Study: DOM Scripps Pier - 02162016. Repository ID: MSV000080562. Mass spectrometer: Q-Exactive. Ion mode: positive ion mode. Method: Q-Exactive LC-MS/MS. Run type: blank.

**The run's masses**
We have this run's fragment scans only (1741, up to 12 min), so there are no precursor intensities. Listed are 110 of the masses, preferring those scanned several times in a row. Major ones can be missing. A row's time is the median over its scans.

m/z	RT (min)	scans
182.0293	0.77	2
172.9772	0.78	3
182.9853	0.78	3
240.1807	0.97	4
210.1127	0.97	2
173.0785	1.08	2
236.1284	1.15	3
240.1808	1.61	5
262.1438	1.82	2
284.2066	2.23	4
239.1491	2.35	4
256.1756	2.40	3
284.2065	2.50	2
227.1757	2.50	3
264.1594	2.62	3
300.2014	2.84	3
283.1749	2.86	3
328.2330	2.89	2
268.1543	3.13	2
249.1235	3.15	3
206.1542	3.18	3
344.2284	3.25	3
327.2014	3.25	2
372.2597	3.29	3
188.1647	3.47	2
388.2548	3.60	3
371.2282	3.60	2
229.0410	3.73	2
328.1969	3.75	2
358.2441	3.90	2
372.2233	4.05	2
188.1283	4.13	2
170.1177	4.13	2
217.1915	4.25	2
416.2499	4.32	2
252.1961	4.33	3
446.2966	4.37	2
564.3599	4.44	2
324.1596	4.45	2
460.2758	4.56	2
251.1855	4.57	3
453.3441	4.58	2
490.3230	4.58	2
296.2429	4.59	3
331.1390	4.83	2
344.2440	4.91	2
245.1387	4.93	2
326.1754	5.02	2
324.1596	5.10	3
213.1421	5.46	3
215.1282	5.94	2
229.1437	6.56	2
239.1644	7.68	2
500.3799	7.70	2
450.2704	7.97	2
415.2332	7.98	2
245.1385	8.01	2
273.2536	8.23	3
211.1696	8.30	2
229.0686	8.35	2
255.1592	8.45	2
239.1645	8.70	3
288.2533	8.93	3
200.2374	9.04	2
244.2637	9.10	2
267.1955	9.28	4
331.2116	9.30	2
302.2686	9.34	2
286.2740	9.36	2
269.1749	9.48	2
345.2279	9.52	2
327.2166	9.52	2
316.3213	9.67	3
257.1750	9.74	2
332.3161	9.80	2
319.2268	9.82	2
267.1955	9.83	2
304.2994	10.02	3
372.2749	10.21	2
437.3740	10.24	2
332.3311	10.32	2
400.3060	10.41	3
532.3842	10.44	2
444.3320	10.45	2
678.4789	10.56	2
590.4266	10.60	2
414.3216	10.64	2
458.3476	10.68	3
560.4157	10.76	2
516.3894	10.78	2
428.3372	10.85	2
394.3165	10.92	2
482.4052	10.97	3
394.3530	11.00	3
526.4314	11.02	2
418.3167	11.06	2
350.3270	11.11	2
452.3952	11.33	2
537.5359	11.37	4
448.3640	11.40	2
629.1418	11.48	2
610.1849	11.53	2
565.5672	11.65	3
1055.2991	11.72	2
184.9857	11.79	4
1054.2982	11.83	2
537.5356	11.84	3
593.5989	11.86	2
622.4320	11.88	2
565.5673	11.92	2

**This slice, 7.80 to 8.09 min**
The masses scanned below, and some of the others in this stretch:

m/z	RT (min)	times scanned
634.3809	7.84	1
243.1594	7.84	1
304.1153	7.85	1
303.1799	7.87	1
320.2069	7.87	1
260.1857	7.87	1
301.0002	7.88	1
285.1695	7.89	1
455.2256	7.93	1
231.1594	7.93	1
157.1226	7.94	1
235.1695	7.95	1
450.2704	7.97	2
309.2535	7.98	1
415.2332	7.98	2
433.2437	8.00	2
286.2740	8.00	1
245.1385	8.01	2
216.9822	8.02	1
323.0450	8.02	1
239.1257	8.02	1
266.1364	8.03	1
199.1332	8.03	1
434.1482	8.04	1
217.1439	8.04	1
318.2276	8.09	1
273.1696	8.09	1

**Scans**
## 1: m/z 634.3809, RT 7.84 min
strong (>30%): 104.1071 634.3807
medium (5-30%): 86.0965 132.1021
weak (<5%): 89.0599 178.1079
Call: Candidate ion formulas, none certain: C31H56NO12+, score 0.76. Assuming C31H56NO12+: fragments: 178.1079 C7H16NO4+, 89.0599 C4H9O2+. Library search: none.

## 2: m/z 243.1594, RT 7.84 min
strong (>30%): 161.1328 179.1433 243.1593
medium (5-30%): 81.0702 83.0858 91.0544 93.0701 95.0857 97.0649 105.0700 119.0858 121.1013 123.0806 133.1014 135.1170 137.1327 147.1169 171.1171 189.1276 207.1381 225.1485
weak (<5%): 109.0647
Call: Ion formula C13H23O4+; adduct and structure open. Confidence 1.00.
Fragment ions:
m/z 81.0702 C6H9+
m/z 83.0858 C6H11+
m/z 91.0544 C7H7+
m/z 93.0701 C7H9+
m/z 95.0857 C7H11+
m/z 97.0649 C6H9O+
m/z 105.0700 C8H9+
m/z 109.0647 C7H9O+
m/z 119.0858 C9H11+
m/z 121.1013 C9H13+
m/z 123.0806 C8H11O+
m/z 133.1014 C10H13+
m/z 135.1170 C10H15+
m/z 137.1327 C10H17+
m/z 147.1169 C11H15+
m/z 161.1328 C12H17+
m/z 171.1171 C13H15+
m/z 179.1433 C12H19O+ (loss of CH2O2 + H2O)
m/z 189.1276 C13H17O+ (loss of 3 H2O)
m/z 207.1381 C13H19O2+ (loss of 2 H2O)
m/z 225.1485 C13H21O3+ (loss of H2O)
m/z 243.1593 precursor

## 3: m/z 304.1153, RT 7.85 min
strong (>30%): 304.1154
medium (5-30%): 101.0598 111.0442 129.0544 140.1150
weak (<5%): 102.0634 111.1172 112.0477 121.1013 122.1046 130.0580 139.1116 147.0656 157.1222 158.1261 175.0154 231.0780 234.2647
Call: Small ions: 147.0656 C6H11O4+, 121.1013 C9H13+, 111.1172 C8H15+, 111.0442 C6H7O2+, 101.0598 C5H9O2+. Candidate ion formulas, none certain: C9H23NO8P+, score 0.08. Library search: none.

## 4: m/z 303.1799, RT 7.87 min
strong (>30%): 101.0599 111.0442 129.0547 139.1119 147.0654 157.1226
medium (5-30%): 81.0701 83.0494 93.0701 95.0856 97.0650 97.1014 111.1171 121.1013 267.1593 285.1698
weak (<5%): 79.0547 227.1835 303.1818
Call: Ion formula C15H27O6+; adduct and structure open. Confidence 1.00.
Fragment ions:
m/z 81.0701 C6H9+
m/z 83.0494 C5H7O+
m/z 93.0701 C7H9+
m/z 95.0856 C7H11+
m/z 97.0650 C6H9O+
m/z 97.1014 C7H13+
m/z 101.0599 C5H9O2+
m/z 111.0442 C6H7O2+
m/z 111.1171 C8H15+
m/z 121.1013 C9H13+
m/z 129.0547 C6H9O3+
m/z 139.1119 C9H15O+
m/z 147.0654 C6H11O4+
m/z 157.1226 C9H17O2+
m/z 267.1593 C15H23O4+ (loss of 2 H2O)
m/z 285.1698 C15H25O5+ (loss of H2O)
m/z 303.1818 precursor

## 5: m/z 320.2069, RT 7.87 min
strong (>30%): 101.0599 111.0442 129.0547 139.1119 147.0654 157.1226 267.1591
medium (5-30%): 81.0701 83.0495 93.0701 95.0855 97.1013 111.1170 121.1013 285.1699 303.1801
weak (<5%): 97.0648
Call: Ion formula C15H30NO6+; adduct and structure open. Confidence 1.00.
Fragment ions:
m/z 81.0701 C6H9+
m/z 83.0495 C5H7O+
m/z 93.0701 C7H9+
m/z 95.0855 C7H11+
m/z 97.0648 C6H9O+
m/z 97.1013 C7H13+
m/z 101.0599 C5H9O2+
m/z 111.0442 C6H7O2+
m/z 111.1170 C8H15+
m/z 121.1013 C9H13+
m/z 129.0547 C6H9O3+
m/z 139.1119 C9H15O+
m/z 147.0654 C6H11O4+
m/z 157.1226 C9H17O2+
m/z 267.1591 C15H23O4+ (loss of 2 H2O + NH3)
m/z 285.1699 C15H25O5+ (loss of H2O + NH3)
m/z 303.1801 C15H27O6+ (loss of NH3)

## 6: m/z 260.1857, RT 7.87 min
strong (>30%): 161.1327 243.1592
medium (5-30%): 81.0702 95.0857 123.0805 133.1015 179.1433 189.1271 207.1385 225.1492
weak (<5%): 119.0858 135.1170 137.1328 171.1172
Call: Ion formula C13H26NO4+; adduct and structure open. Confidence 1.00.
Fragment ions:
m/z 81.0702 C6H9+
m/z 95.0857 C7H11+
m/z 119.0858 C9H11+
m/z 123.0805 C8H11O+
m/z 133.1015 C10H13+
m/z 137.1328 C10H17+
m/z 161.1327 C12H17+
m/z 179.1433 C12H19O+
m/z 189.1271 C13H17O+
m/z 207.1385 C13H19O2+ (loss of 2 H2O + NH3)
m/z 225.1492 C13H21O3+ (loss of H2O + NH3)
m/z 243.1592 C13H23O4+ (loss of NH3)

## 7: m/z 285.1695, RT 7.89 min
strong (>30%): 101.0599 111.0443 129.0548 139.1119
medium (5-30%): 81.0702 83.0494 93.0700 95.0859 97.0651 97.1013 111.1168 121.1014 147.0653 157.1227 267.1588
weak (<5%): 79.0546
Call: Ion formula C15H25O5+; adduct and structure open. Confidence 0.99.
Fragment ions:
m/z 79.0546 C6H7+
m/z 81.0702 C6H9+
m/z 83.0494 C5H7O+
m/z 93.0700 C7H9+
m/z 95.0859 C7H11+
m/z 97.0651 C6H9O+
m/z 97.1013 C7H13+
m/z 101.0599 C5H9O2+
m/z 111.0443 C6H7O2+
m/z 111.1168 C8H15+
m/z 121.1014 C9H13+
m/z 129.0548 C6H9O3+
m/z 139.1119 C9H15O+
m/z 147.0653 C6H11O4+
m/z 157.1227 C9H17O2+
m/z 267.1588 C15H23O4+ (loss of H2O)

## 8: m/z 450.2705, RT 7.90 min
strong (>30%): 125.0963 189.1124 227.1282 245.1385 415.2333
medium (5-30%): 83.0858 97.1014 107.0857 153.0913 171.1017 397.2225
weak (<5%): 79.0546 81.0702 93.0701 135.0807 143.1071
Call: Tentative composition C21H40NO9+.
Fragment ions:
m/z 83.0858 C6H11+
m/z 97.1014 C7H13+
m/z 107.0857 C8H11+
m/z 125.0963 C8H13O+
m/z 153.0913 C9H13O2+
m/z 171.1017 C9H15O3+
m/z 189.1124 C9H17O4+
m/z 227.1282 C12H19O4+
m/z 245.1385 C12H21O5+
m/z 397.2225 C21H33O7+ (loss of 2 H2O + NH3)
m/z 415.2333 C21H35O8+ (loss of H2O + NH3)

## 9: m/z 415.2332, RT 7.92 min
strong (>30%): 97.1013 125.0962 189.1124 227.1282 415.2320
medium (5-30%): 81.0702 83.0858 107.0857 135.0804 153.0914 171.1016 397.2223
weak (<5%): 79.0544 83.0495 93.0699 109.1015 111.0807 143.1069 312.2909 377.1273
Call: Ion formula C21H35O8+; adduct and structure open. Confidence 0.94.
Fragment ions:
m/z 81.0702 C6H9+
m/z 83.0858 C6H11+
m/z 97.1013 C7H13+
m/z 107.0857 C8H11+
m/z 125.0962 C8H13O+
m/z 135.0804 C9H11O+
m/z 143.1069 C8H15O2+
m/z 153.0914 C9H13O2+
m/z 171.1016 C9H15O3+
m/z 189.1124 C9H17O4+
m/z 227.1282 C12H19O4+
m/z 397.2223 C21H33O7+ (loss of H2O)
m/z 415.2320 precursor

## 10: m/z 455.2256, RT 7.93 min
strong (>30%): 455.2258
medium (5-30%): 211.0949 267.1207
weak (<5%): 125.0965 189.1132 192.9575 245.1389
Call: Tentative composition C21H36NaO9+.
Fragment ions:
m/z 125.0965 C8H13O+
m/z 189.1132 C9H17O4+
m/z 211.0949 C9H16NaO4+
m/z 245.1389 C12H21O5+
m/z 267.1207 C12H20NaO5+
m/z 455.2258 precursor

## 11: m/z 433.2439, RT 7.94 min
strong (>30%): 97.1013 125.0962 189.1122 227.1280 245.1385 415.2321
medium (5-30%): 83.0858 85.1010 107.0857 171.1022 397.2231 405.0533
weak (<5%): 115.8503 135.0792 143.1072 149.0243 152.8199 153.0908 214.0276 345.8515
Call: Tentative composition C21H37O9+.
Fragment ions:
m/z 83.0858 C6H11+
m/z 85.1010 C6H13+
m/z 97.1013 C7H13+
m/z 107.0857 C8H11+
m/z 125.0962 C8H13O+
m/z 149.0243 C8H5O3+
m/z 153.0908 C9H13O2+
m/z 171.1022 C9H15O3+
m/z 189.1122 C9H17O4+
m/z 227.1280 C12H19O4+
m/z 245.1385 C12H21O5+
m/z 397.2231 C21H33O7+ (loss of 2 H2O)
m/z 415.2321 C21H35O8+ (loss of H2O)

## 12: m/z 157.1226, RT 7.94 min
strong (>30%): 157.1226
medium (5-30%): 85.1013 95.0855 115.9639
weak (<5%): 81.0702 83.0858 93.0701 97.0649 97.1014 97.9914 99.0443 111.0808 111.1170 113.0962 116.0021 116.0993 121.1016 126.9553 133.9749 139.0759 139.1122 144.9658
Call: Ion formula C9H17O2+; adduct and structure open. Confidence 1.00.
Fragment ions:
m/z 81.0702 C6H9+ (loss of C3H8O2)
m/z 83.0858 C6H11+ (loss of C3H6O2)
m/z 85.1013 C6H13+ (loss of C3H4O2)
m/z 93.0701 C7H9+
m/z 95.0855 C7H11+ (loss of C2H6O2)
m/z 97.0649 C6H9O+ (loss of C3H8O)
m/z 97.1014 C7H13+ (loss of C2H4O2)
m/z 99.0443 C5H7O2+ (loss of C4H10)
m/z 111.0808 C7H11O+ (loss of C2H6O)
m/z 111.1170 C8H15+ (loss of CH2O2)
m/z 113.0962 C7H13O+ (loss of C2H4O)
m/z 121.1016 C9H13+ (loss of 2 H2O)
m/z 139.1122 C9H15O+ (loss of H2O)
m/z 157.1226 precursor

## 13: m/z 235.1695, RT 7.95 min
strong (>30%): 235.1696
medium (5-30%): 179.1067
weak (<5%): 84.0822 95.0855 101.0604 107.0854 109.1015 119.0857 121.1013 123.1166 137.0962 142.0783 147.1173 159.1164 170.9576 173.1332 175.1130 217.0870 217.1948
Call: Losses from the precursor: C4H8 to 179.1067. Small ions: 173.1332 C13H17+, 147.1173 C11H15+, 137.0962 C9H13O+, 123.1166 C9H15+, 121.1013 C9H13+, 119.0857 C9H11+, 109.1015 C8H13+, 107.0854 C8H11+, 101.0604 C5H9O2+, 95.0855 C7H11+. No formula scored well. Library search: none.

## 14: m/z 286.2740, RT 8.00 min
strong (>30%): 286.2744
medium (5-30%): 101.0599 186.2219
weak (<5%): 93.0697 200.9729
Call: Ion C17H36NO2+, likely [M+H]+ of C17H35NO2; structure open. Confidence 0.74.
Fragment ions:
m/z 93.0697 C7H9+
m/z 101.0599 C5H9O2+
m/z 186.2219 C12H28N+
m/z 286.2744 precursor

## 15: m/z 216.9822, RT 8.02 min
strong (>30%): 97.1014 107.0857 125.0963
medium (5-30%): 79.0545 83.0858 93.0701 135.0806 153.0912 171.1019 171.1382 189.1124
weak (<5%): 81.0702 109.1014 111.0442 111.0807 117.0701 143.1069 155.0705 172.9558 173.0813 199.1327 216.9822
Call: No formula scored well. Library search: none.

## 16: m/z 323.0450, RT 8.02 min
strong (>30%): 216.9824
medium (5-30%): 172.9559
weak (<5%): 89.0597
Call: Ion C13H17Cl2O5+, likely [M+H]+ of C13H16Cl2O5; structure open. Confidence 0.99.
Fragment ions:
m/z 172.9559 C7H3Cl2O+
m/z 216.9824 C9H7Cl2O2+
Candidates for C13H16Cl2O5 [M+H]+, with the chance of each:
0.07 2-[2-(2-hydroxyethoxy)ethoxy]ethyl 2,5-dichlorobenzoate, O=C(OCCOCCOCCO)c1cc(Cl)ccc1Cl
0.04 O=C(OCCOCCOCCO)c1c(Cl)cccc1Cl (in silico)
0.03 O=C(OCCOCCOCCO)c1ccc(Cl)cc1Cl (in silico)
0.86 not listed

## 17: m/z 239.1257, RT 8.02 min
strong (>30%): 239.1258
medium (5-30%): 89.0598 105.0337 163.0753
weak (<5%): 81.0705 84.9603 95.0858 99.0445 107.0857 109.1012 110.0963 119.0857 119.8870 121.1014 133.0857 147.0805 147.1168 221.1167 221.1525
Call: Ion C11H20NaO4+, likely [M+Na]+ of C11H20O4; structure open. Another ion of the same compound would help confirm this. Confidence 0.78.
Fragment ions:
m/z 81.0705 C6H9+
m/z 89.0598 C4H9O2+
m/z 95.0858 C7H11+
m/z 99.0445 C5H7O2+
m/z 105.0337 C7H5O+
m/z 107.0857 C8H11+
m/z 109.1012 C8H13+
m/z 119.0857 C9H11+
m/z 121.1014 C9H13+
m/z 133.0857 C6H13O3+
m/z 147.0805 C10H11O+
m/z 147.1168 C11H15+
m/z 239.1258 precursor

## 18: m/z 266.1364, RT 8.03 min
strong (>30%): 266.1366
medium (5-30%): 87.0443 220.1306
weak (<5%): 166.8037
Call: Ion formula C12H21NNaO4+; adduct and structure open. Confidence 0.93.
Fragment ions:
m/z 87.0443 C4H7O2+
m/z 220.1306 C11H19NNaO2+ (loss of CH2O2)
m/z 266.1366 precursor

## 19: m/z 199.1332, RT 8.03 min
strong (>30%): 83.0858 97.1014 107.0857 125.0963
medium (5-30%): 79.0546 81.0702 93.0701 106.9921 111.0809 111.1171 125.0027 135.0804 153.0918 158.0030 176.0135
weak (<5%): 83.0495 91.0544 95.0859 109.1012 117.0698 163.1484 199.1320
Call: Ion formula C11H19O3+; adduct and structure open. Confidence 1.00.
Fragment ions:
m/z 79.0546 C6H7+
m/z 81.0702 C6H9+
m/z 83.0858 C6H11+
m/z 93.0701 C7H9+
m/z 97.1014 C7H13+
m/z 107.0857 C8H11+ (loss of C3H8O3)
m/z 111.0809 C7H11O+ (loss of C4H8O2)
m/z 111.1171 C8H15+ (loss of C3H4O3)
m/z 125.0963 C8H13O+ (loss of C3H6O2)
m/z 135.0804 C9H11O+
m/z 153.0918 C9H13O2+ (loss of C2H6O)
m/z 199.1320 precursor
Candidates for C11H20O4 [M+H-H2O]+, with the chance of each:
0.21 azelaic acid monoethyl ester, CCOC(=O)CCCCCCCC(=O)O
0.79 not listed

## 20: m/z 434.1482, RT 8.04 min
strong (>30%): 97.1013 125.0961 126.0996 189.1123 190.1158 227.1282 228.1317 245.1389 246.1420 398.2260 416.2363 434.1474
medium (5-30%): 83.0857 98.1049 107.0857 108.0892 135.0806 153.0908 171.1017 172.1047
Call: Ion formula C25H21N3NaO3+; adduct and structure open. Another ion of the same compound would help confirm this.

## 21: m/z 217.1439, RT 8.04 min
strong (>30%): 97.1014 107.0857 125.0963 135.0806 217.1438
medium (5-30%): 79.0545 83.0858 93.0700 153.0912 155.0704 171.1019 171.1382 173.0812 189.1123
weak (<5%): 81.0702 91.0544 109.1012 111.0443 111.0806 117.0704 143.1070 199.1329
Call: Appears at about the same time as scan 17, and together they fit one molecule, C11H20O4, as [M+Na]+ there and [M+H]+ here. [M+H]+ of C11H20O4; a weak lead is azelaic acid monoethyl ester, CCOC(=O)CCCCCCCC(=O)O or something close to it. Confidence 0.51.
Fragment ions:
m/z 79.0545 C6H7+
m/z 81.0702 C6H9+
m/z 83.0858 C6H11+
m/z 93.0700 C7H9+
m/z 97.1014 C7H13+
m/z 107.0857 C8H11+
m/z 125.0963 C8H13O+ (loss of C3H8O3)
m/z 135.0806 C9H11O+
m/z 153.0912 C9H13O2+
m/z 155.0704 C8H11O3+
m/z 171.1019 C9H15O3+ (loss of C2H6O)
m/z 171.1382 C10H19O2+ (loss of CH2O2)
m/z 173.0812 C8H13O4+ (loss of C3H8)
m/z 189.1123 C9H17O4+ (loss of C2H4)
m/z 217.1438 precursor
Candidates for C11H20O4 [M+H]+, with the chance of each:
0.46 azelaic acid monoethyl ester, CCOC(=O)CCCCCCCC(=O)O
0.03 Undecanedioic acid, O=C(O)CCCCCCCCCC(=O)O
0.51 not listed

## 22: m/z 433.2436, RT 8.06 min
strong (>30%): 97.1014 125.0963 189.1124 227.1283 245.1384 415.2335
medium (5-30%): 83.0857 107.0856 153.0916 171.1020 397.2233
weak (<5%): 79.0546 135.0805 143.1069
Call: Likely magnesium adduct ion: MgC18H39N3O5S+. Confidence 0.54.

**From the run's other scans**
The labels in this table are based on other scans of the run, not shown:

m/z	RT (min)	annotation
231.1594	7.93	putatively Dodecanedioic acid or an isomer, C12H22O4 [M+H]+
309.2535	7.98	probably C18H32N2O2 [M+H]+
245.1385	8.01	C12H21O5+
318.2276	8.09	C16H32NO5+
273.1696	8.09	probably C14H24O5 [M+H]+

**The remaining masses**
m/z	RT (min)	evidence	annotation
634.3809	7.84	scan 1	unknown
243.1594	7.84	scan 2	C13H23O4+
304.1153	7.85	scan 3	unknown
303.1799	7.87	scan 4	C15H27O6+
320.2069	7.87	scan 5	C15H30NO6+
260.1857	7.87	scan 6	C13H26NO4+
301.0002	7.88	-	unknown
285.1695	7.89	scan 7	C15H25O5+
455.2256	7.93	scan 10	tentatively C21H36NaO9+
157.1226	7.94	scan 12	C9H17O2+
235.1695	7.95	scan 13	unknown
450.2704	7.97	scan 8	tentatively C21H40NO9+
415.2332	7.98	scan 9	C21H35O8+
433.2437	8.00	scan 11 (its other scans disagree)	tentatively C21H37O9+
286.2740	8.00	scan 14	probably C17H35NO2 [M+H]+
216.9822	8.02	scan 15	unknown
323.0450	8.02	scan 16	probably C13H16Cl2O5 [M+H]+
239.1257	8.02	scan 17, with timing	probably [M+Na]+ of the molecule that gives 217.1439 (tentatively azelaic acid monoethyl ester or an isomer)
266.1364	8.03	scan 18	C12H21NNaO4+
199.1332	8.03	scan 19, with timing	probably [M+H-H2O]+ of the molecule that gives 217.1439 (tentatively azelaic acid monoethyl ester or an isomer)
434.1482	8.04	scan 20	probably C25H21N3NaO3+
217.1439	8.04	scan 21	tentatively azelaic acid monoethyl ester or an isomer, C11H20O4 [M+H]+

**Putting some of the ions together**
- At 8.04 min, 3 masses probably come from one molecule, tentatively azelaic acid monoethyl ester or an isomer (C11H20O4): 217.1439 [M+H]+, 239.1257 [M+Na]+ and 199.1332 [M+H-H2O]+.